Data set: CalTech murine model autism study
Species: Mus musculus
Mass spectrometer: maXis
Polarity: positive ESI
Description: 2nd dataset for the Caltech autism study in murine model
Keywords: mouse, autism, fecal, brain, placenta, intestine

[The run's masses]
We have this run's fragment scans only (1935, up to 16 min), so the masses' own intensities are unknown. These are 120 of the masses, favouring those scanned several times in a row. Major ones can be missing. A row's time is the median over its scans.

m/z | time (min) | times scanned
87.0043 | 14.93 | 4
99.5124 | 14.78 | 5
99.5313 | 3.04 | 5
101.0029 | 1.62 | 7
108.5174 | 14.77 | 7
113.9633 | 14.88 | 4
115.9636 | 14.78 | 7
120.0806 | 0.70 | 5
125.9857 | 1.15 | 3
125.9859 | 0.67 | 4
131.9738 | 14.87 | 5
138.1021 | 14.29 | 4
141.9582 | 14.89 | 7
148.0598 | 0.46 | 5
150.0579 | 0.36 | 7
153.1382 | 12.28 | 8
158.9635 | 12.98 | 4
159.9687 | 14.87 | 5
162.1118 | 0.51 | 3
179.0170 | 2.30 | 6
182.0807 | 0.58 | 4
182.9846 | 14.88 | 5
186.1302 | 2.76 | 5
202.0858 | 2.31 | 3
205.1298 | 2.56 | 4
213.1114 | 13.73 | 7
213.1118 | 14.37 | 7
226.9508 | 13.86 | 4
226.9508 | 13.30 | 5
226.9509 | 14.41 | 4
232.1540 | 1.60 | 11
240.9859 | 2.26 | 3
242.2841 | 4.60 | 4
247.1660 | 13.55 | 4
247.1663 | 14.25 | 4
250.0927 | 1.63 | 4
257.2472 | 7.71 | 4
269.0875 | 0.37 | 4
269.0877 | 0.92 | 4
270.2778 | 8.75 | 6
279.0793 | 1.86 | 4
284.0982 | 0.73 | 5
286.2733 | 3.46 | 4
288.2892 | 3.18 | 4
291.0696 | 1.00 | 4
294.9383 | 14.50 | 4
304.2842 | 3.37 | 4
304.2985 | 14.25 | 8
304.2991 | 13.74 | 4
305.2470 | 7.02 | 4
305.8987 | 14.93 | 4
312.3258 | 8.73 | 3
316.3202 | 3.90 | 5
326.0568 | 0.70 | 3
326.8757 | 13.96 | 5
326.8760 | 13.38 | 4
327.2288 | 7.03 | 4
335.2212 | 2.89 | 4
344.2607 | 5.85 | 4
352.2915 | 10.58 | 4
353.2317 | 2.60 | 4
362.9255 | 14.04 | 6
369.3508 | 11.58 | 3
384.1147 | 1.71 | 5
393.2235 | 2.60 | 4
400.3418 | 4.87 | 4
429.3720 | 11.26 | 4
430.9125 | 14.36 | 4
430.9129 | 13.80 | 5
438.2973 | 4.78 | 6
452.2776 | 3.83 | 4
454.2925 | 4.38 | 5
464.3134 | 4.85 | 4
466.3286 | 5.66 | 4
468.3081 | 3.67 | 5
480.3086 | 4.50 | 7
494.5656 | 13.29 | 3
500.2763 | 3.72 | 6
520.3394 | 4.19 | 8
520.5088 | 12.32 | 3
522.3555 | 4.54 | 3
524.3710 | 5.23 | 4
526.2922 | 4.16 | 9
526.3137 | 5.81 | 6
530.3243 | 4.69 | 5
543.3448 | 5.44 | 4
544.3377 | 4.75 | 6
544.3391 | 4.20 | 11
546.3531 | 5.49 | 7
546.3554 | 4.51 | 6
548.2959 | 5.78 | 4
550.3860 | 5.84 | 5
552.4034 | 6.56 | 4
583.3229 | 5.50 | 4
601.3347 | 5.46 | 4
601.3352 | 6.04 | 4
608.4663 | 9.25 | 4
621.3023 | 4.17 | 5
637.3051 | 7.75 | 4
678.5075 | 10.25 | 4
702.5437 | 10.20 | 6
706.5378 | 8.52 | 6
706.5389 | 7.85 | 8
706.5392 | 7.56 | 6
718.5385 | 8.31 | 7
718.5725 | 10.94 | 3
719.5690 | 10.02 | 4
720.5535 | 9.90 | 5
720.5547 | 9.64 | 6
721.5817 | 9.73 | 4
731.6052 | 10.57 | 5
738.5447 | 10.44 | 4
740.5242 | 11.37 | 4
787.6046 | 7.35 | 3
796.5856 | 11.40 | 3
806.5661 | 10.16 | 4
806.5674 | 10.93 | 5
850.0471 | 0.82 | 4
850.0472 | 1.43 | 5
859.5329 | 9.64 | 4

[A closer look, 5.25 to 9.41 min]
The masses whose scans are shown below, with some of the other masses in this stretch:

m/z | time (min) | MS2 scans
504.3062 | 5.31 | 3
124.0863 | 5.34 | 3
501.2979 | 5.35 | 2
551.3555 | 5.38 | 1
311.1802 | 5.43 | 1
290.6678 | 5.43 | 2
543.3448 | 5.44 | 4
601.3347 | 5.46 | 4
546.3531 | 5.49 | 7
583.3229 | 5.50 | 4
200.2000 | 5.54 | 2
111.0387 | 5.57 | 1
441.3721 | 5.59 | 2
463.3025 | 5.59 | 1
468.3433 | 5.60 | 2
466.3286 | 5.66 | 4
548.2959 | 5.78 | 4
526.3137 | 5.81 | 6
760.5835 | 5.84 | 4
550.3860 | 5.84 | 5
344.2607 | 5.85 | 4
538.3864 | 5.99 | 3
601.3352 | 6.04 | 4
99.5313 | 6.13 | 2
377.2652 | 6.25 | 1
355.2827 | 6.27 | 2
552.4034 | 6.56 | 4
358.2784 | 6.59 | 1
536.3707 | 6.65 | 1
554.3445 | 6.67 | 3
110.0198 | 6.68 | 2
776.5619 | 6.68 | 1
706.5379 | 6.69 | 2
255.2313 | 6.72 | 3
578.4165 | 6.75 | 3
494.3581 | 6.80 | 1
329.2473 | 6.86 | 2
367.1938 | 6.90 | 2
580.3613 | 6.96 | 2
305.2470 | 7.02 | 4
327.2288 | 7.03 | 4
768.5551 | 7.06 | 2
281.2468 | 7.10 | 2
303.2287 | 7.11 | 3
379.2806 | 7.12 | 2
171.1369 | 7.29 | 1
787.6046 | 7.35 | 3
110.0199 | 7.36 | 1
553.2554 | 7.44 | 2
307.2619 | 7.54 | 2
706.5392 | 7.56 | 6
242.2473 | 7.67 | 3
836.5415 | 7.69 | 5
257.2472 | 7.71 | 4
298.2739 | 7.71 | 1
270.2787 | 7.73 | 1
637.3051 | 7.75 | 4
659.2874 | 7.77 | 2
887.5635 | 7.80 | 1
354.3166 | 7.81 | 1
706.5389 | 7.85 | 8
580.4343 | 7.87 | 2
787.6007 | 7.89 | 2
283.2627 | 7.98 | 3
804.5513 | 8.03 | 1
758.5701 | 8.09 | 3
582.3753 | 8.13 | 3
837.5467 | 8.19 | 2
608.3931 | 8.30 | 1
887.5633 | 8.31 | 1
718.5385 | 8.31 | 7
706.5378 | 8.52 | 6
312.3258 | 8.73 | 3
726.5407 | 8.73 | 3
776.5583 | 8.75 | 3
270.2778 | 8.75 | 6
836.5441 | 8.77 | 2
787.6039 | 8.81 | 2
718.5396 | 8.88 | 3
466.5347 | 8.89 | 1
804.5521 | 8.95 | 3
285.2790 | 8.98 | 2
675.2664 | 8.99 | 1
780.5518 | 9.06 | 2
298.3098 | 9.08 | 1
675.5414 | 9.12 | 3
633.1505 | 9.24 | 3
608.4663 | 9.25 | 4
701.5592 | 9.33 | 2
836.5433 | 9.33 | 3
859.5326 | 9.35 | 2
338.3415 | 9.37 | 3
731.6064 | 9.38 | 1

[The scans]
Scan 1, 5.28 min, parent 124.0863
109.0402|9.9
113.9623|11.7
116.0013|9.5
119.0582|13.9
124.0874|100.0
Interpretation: Tentative composition C6H10N3+.

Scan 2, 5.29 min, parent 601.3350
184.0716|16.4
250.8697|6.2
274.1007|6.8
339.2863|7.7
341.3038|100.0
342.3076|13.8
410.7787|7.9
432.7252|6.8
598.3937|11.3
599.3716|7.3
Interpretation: Tentatively the lipid LPI 18:0 (C27H53O12P, [M+H]+). Estimated probability 0.66.
Assigned peaks:
- m/z 341.3038 C21H41O3+

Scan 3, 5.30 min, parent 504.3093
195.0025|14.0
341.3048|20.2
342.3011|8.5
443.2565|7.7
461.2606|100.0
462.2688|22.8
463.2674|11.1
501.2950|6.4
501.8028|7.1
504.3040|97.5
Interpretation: Tentatively the lipid LPE 18:0 (C23H48NO7P, [M+Na]+). A better scan would help confirm this. Estimated probability 0.66.
Assigned peaks:
- m/z 504.3040 C23H48NNaO7P+ (precursor)
- m/z 461.2606 C21H43NaO7P+ (loss of C2H5N)
- m/z 342.3011 C20H40NO3+
- m/z 341.3048 C21H41O3+
- m/z 195.0025 C3H9NaO6P+

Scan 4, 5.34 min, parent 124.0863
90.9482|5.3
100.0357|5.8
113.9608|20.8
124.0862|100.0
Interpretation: Tentative composition C6H10N3+.

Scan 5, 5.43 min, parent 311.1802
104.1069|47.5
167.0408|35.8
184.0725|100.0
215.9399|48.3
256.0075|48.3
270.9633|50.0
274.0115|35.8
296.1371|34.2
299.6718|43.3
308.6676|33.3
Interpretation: Low-mass fragments fit 104.1069 C5H14NO+.

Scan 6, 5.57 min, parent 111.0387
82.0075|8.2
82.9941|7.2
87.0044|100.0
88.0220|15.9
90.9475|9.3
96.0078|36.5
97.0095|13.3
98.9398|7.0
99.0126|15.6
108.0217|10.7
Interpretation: Unknown.

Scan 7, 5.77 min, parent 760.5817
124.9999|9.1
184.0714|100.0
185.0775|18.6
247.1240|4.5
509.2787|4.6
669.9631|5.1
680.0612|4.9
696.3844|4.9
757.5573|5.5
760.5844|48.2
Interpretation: Ion formula C42H83NO8P+; adduct and structure open. Estimated probability 1.00. Likely class: Glycerophospholipids.
Assigned peaks:
- m/z 760.5844 C42H83NO8P+ (precursor)
- m/z 124.9999 C2H6O4P+

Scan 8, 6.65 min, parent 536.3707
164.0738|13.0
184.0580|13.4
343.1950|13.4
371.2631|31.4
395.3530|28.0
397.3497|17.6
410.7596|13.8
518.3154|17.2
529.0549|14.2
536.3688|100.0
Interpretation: Tentative composition C27H55NO7P+.

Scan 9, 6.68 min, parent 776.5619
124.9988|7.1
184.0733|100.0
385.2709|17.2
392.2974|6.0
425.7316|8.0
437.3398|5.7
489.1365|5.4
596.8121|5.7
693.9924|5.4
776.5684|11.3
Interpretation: Tentative composition C45H79NO7P+. Estimated probability 0.64.
Assigned peaks:
- m/z 184.0733 C5H15NO4P+
- m/z 124.9988 C2H6O4P+

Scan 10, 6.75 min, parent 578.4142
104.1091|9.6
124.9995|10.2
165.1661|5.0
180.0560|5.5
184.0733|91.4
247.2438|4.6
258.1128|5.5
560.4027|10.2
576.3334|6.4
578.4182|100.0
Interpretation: Probably LPC 22:1, C30H60NO7P, as [M+H]+. Estimated probability 0.75.
Assigned peaks:
- m/z 578.4182 C30H61NO7P+ (precursor)
- m/z 560.4027 C30H59NO6P+ (loss of H2O)
- m/z 247.2438 C18H31+
- m/z 184.0733 C5H15NO4P+
- m/z 124.9995 C2H6O4P+

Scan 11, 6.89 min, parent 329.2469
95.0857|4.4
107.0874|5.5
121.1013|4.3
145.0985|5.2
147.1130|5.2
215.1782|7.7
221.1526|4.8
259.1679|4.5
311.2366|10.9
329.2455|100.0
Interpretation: Ion formula C22H33O2+; adduct and structure open. Estimated probability 1.00.
Assigned peaks:
- m/z 329.2455 C22H33O2+ (precursor)
- m/z 311.2366 C22H31O+ (loss of H2O)
- m/z 259.1679 C17H23O2+ (loss of C5H10)
- m/z 221.1526 C14H21O2+
- m/z 215.1782 C16H23+
- m/z 121.1013 C9H13+
- m/z 95.0857 C7H11+

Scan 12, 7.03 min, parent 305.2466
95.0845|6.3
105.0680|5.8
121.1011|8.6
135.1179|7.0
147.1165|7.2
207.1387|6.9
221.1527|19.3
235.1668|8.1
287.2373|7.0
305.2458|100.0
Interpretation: Ion formula C20H33O2+; adduct and structure open. Estimated probability 1.00.
Assigned peaks:
- m/z 305.2458 C20H33O2+ (precursor)
- m/z 287.2373 C20H31O+ (loss of H2O)
- m/z 221.1527 C14H21O2+ (loss of C6H12)
- m/z 207.1387 C13H19O2+ (loss of C7H14)
- m/z 147.1165 C11H15+
- m/z 135.1179 C10H15+
- m/z 121.1011 C9H13+
- m/z 95.0845 C7H11+

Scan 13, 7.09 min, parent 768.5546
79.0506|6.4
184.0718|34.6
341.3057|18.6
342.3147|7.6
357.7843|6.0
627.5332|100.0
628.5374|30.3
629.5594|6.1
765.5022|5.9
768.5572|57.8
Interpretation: Ion formula C43H79NO8P+; adduct and structure open. Estimated probability 0.98. Likely class: Glycerophospholipids.
Assigned peaks:
- m/z 768.5572 C43H79NO8P+ (precursor)
- m/z 627.5332 C41H71O4+
- m/z 342.3147 C24H40N+
- m/z 341.3057 C21H41O3+
- m/z 184.0718 C5H15NO4P+

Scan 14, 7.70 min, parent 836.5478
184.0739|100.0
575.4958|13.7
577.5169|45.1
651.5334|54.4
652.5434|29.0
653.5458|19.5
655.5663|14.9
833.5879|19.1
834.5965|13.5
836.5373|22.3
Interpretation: Ion C46H79NO10P+, likely [M+H]+ of C46H78NO10P; structure open. Estimated probability 0.92.
Assigned peaks:
- m/z 836.5373 C46H79NO10P+ (precursor)
- m/z 655.5663 C43H75O4+
- m/z 652.5434 C39H75NO4P+
- m/z 577.5169 C37H69O4+
- m/z 184.0739 C5H15NO4P+

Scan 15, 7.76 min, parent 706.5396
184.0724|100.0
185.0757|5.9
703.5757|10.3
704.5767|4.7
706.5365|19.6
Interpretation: Lipid: PC 30:0 (C38H76NO8P, [M+H]+).
Assigned peaks:
- m/z 706.5365 C38H77NO8P+ (precursor)
- m/z 184.0724 C5H15NO4P+

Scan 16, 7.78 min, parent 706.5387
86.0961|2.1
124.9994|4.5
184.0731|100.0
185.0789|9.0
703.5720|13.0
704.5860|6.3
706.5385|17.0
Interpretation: Lipid: PC 30:0 (C38H76NO8P, [M+H]+). Sum composition; the individual chains are not resolved.
Assigned peaks:
- m/z 706.5385 C38H77NO8P+ (precursor)
- m/z 184.0731 C5H15NO4P+
- m/z 124.9994 C2H6O4P+

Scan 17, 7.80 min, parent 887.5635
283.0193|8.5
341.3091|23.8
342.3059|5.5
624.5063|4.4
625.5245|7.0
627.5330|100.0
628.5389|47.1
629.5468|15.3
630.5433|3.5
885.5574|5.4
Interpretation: Ion C47H84O13P+, likely [M+H]+ of C47H83O13P; structure open. Estimated probability 0.96. Likely class: Glycerophospholipids.
Assigned peaks:
- m/z 629.5468 C41H73O4+
- m/z 627.5330 C41H71O4+
- m/z 283.0193 C8H12O9P+

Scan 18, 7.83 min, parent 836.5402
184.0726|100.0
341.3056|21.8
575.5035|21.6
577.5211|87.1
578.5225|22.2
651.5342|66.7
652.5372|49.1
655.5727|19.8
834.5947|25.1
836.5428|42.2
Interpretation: PS 40:6, C46H78NO10P, [M+H]+; phosphatidylserine by its class-specific fragments. Sum composition; the individual chains are not resolved.
Assigned peaks:
- m/z 836.5428 C46H79NO10P+ (precursor)
- m/z 575.5035 C37H67O4+
- m/z 341.3056 C21H41O3+

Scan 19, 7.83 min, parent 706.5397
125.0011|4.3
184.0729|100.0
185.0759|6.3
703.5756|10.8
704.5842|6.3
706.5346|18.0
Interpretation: [M+H]+ of PC 30:0, C38H76NO8P (rule-based lipid annotation).
Assigned peaks:
- m/z 706.5346 C38H77NO8P+ (precursor)
- m/z 184.0729 C5H15NO4P+

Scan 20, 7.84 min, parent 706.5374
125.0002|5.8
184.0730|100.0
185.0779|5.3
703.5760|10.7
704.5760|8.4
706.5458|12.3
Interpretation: phosphatidylcholine; PC 30:0; C38H76NO8P; [M+H]+.
Assigned peaks:
- m/z 706.5458 C38H77NO8P+ (precursor)
- m/z 184.0730 C5H15NO4P+
- m/z 125.0002 C2H6O4P+

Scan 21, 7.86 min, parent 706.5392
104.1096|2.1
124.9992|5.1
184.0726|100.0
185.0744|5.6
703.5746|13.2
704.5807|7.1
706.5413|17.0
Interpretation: Fragments are those of a phosphatidylcholine. Mass fits PC 30:0, C38H76NO8P, as [M+H]+.
Assigned peaks:
- m/z 706.5413 C38H77NO8P+ (precursor)
- m/z 184.0726 C5H15NO4P+
- m/z 124.9992 C2H6O4P+

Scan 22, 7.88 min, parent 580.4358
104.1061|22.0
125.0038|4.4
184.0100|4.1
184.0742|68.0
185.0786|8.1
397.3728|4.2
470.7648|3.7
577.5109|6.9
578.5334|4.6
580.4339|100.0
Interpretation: Level 3: LPC 22:0 | C30H62NO7P | [M+H]+.
Assigned peaks:
- m/z 580.4339 C30H63NO7P+ (precursor)
- m/z 104.1061 C5H14NO+

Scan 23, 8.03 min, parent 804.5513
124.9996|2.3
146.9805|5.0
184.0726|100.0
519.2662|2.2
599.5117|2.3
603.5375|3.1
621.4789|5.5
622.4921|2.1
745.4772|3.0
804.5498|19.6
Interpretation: Ion C46H79NO8P+, likely [M+H]+ of C46H78NO8P; structure open. Estimated probability 0.77. Likely class: Glycerophospholipids.
Assigned peaks:
- m/z 804.5498 C46H79NO8P+ (precursor)
- m/z 184.0726 C5H15NO4P+

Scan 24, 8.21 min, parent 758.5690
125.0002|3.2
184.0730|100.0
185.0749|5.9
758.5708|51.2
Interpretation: Level 3: PC 34:2 | C42H80NO8P | [M+H]+.
Assigned peaks:
- m/z 758.5708 C42H81NO8P+ (precursor)
- m/z 184.0730 C5H15NO4P+

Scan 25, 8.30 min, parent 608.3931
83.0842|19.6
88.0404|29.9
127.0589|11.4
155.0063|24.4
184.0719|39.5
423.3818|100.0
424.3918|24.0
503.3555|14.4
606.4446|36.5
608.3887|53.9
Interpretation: Probably LPS 24:1, C30H58NO9P, as [M+H]+. Estimated probability 0.80.
Assigned peaks:
- m/z 608.3887 C30H59NO9P+ (precursor)
- m/z 423.3818 C27H51O3+
- m/z 184.0719 C5H15NO4P+
- m/z 88.0404 C3H6NO2+
- m/z 83.0842 C6H11+

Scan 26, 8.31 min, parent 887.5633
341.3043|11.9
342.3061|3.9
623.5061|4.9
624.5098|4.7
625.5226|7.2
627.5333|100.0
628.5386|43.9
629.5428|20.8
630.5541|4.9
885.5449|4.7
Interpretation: Ion C47H84O13P+, likely [M+H]+ of C47H83O13P; structure open. Estimated probability 0.95.
Assigned peaks:
- m/z 627.5333 C41H71O4+
- m/z 625.5226 C41H69O4+
- m/z 341.3043 C21H41O3+

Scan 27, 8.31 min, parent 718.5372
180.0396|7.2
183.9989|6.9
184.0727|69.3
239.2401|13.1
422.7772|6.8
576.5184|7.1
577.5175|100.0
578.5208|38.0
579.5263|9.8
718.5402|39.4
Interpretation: Ion formula C39H77NO8P+; adduct and structure open. Estimated probability 1.00.
Assigned peaks:
- m/z 718.5402 C39H77NO8P+ (precursor)
- m/z 577.5175 C37H69O4+
- m/z 184.0727 C5H15NO4P+

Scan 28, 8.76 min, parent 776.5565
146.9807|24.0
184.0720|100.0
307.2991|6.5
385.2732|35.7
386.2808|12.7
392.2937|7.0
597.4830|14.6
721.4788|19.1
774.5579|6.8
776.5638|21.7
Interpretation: Ion formula C45H79NO7P+; adduct and structure open. Estimated probability 0.94.
Assigned peaks:
- m/z 307.2991 C21H39O+
- m/z 184.0720 C5H15NO4P+

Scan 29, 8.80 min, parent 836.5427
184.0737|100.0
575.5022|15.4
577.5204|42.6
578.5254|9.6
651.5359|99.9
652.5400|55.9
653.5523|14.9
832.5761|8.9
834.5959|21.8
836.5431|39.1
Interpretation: Ion C46H79NO10P+, likely [M+H]+ of C46H78NO10P; structure open. Estimated probability 0.96.
Assigned peaks:
- m/z 836.5431 C46H79NO10P+ (precursor)
- m/z 653.5523 C43H73O4+
- m/z 577.5204 C37H69O4+
- m/z 575.5022 C37H67O4+
- m/z 184.0737 C5H15NO4P+

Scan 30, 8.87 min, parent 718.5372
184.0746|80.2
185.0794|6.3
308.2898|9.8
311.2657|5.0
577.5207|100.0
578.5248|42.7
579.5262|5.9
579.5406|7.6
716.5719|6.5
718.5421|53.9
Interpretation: Ion formula C39H77NO8P+; adduct and structure open. Estimated probability 1.00.
Assigned peaks:
- m/z 718.5421 C39H77NO8P+ (precursor)
- m/z 577.5207 C37H69O4+

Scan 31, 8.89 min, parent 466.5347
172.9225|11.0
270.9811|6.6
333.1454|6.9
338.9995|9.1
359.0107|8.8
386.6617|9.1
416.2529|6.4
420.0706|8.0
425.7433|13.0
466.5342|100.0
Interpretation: Tentative composition C32H68N+.

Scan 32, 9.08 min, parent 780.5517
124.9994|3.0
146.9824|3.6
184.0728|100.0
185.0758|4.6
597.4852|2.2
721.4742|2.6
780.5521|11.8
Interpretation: Ion C44H79NO8P+, likely [M+H]+ of C44H78NO8P; structure open. Estimated probability 0.99. Likely class: Glycerophospholipids.
Assigned peaks:
- m/z 780.5521 C44H79NO8P+ (precursor)
- m/z 184.0728 C5H15NO4P+

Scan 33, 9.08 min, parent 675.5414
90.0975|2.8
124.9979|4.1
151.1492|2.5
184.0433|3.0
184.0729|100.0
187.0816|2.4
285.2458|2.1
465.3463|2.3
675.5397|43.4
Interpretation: Fragments are those of a sphingomyelin. Mass fits SM 32:1;O2, C37H75N2O6P, as [M+H]+.
Assigned peaks:
- m/z 675.5397 C37H76N2O6P+ (precursor)
- m/z 184.0729 C5H15NO4P+
- m/z 124.9979 C4HN2O3+

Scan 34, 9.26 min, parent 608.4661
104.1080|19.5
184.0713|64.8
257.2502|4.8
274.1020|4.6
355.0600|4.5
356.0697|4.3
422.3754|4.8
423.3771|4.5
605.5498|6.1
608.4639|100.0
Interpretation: lysophosphatidylcholine; LPC 24:0; C32H66NO7P; [M+H]+.
Assigned peaks:
- m/z 608.4639 C32H67NO7P+ (precursor)
- m/z 422.3754 C23H53NO3P+
- m/z 104.1080 C5H14NO+

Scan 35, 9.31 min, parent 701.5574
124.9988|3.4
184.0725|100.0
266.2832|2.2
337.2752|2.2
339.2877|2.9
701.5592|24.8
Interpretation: Lipid: SM 34:2;O2 (C39H77N2O6P, [M+H]+). Sum composition; the individual chains are not resolved.
Assigned peaks:
- m/z 701.5592 C39H78N2O6P+ (precursor)
- m/z 184.0725 C5H15NO4P+

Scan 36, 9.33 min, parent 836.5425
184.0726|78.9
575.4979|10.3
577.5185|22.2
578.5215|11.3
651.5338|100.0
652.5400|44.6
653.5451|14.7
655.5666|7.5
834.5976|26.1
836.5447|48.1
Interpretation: Ion C46H79NO10P+, likely [M+H]+ of C46H78NO10P; structure open. Estimated probability 0.96.
Assigned peaks:
- m/z 836.5447 C46H79NO10P+ (precursor)
- m/z 655.5666 C43H75O4+
- m/z 577.5185 C37H69O4+
- m/z 184.0726 C5H15NO4P+

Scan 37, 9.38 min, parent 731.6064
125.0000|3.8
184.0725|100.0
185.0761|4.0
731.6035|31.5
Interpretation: Fragments are those of a sphingomyelin. Mass fits SM 36:1;O2, C41H83N2O6P, as [M+H]+.
Assigned peaks:
- m/z 731.6035 C41H84N2O6P+ (precursor)
- m/z 184.0725 C5H15NO4P+

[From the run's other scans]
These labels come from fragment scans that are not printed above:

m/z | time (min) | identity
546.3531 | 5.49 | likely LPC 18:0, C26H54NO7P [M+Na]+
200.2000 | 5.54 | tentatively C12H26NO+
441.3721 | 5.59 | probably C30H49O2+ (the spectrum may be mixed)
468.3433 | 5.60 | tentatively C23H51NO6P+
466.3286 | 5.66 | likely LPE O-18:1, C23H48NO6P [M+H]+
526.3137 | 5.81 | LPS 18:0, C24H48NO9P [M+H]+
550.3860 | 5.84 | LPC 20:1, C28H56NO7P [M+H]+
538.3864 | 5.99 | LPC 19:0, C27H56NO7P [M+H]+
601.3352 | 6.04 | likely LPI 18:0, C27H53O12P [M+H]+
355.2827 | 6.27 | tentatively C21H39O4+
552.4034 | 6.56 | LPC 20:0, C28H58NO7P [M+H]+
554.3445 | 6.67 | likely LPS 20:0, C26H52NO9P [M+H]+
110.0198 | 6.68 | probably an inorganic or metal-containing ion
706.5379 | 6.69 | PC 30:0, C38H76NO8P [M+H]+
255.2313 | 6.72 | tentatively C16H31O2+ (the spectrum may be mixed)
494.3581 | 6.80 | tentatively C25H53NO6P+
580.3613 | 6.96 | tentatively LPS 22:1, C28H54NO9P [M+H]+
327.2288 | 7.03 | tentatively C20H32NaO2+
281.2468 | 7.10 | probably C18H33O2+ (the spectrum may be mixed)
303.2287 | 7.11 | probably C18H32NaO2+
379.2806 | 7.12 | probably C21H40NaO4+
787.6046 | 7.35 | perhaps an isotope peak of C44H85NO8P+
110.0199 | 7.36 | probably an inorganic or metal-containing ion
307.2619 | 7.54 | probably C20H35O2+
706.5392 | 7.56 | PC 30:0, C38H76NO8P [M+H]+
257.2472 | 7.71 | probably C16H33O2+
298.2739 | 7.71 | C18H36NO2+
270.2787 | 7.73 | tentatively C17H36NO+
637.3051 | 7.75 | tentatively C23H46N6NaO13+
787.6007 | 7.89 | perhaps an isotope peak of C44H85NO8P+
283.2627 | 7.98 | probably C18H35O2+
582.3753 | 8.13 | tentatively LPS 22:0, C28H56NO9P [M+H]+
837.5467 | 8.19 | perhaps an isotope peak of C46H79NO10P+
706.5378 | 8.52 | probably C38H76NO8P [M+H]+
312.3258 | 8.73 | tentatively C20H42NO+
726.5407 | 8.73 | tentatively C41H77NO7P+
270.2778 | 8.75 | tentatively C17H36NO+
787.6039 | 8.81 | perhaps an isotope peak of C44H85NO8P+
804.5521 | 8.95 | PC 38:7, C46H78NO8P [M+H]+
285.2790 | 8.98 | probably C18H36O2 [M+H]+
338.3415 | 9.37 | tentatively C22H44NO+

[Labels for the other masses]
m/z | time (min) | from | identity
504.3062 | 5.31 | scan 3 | tentatively LPE 18:0, C23H48NO7P [M+Na]+
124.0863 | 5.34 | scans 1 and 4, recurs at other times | tentatively C6H10N3+ (perhaps background, or a peak's tail)
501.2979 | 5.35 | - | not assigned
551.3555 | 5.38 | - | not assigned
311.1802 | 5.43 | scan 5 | not assigned
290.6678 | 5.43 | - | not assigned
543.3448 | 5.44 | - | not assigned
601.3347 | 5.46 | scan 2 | tentatively LPI 18:0, C27H53O12P [M+H]+
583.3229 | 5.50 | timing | probably [M+H-H2O]+ of the molecule that gives 601.3347 (tentatively LPI 18:0)
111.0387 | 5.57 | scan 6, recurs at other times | not assigned (perhaps background, or a peak's tail)
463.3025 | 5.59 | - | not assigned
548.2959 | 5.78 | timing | probably [M+Na]+ of the molecule that gives 526.3137 (LPS 18:0)
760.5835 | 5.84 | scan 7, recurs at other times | C42H83NO8P+ (perhaps background, or a peak's tail)
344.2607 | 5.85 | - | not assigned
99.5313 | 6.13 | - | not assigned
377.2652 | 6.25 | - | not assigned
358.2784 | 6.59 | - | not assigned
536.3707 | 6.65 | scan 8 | tentatively C27H55NO7P+
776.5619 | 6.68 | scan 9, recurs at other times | tentatively C45H79NO7P+ (perhaps background, or a peak's tail)
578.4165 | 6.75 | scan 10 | likely LPC 22:1, C30H60NO7P [M+H]+
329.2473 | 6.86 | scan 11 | C22H33O2+
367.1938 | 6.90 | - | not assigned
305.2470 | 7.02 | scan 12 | C20H33O2+
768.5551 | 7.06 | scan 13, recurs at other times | C43H79NO8P+ (perhaps background, or a peak's tail)
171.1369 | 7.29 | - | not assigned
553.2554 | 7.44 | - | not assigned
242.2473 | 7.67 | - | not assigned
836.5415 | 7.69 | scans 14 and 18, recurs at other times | PS 40:6, C46H78NO10P [M+H]+ (perhaps background, or a peak's tail)
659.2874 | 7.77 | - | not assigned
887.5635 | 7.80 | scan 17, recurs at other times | probably C47H83O13P [M+H]+ (perhaps background, or a peak's tail)
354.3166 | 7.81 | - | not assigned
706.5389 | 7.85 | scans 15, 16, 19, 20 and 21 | PC 30:0, C38H76NO8P [M+H]+
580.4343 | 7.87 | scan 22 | LPC 22:0, C30H62NO7P [M+H]+
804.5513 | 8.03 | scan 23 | probably C46H78NO8P [M+H]+
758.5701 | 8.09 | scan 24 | PC 34:2, C42H80NO8P [M+H]+
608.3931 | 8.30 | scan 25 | likely LPS 24:1, C30H58NO9P [M+H]+
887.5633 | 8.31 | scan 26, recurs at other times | probably C47H83O13P [M+H]+ (perhaps background, or a peak's tail)
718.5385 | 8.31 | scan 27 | C39H77NO8P+
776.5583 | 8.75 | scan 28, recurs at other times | C45H79NO7P+ (perhaps background, or a peak's tail)
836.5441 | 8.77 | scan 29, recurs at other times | probably C46H78NO10P [M+H]+ (perhaps background, or a peak's tail)
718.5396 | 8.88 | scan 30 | C39H77NO8P+
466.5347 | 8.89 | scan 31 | tentatively C32H68N+
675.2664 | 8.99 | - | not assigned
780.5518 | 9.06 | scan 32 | probably C44H78NO8P [M+H]+
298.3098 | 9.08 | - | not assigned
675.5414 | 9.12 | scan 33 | SM 32:1;O2, C37H75N2O6P [M+H]+
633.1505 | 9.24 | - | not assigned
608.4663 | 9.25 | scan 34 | LPC 24:0, C32H66NO7P [M+H]+
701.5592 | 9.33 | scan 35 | SM 34:2;O2, C39H77N2O6P [M+H]+
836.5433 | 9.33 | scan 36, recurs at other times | probably C46H78NO10P [M+H]+ (perhaps background, or a peak's tail)
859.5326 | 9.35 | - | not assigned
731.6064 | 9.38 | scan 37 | SM 36:1;O2, C41H83N2O6P [M+H]+

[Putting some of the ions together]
- At 5.46 min, 2 masses probably come from one molecule, tentatively LPI 18:0 (C27H53O12P): 601.3347 [M+H]+ and 583.3229 [M+H-H2O]+.
- At 5.81 min, 2 masses probably come from one molecule, LPS 18:0 (C24H48NO9P): 526.3137 [M+H]+ and 548.2959 [M+Na]+.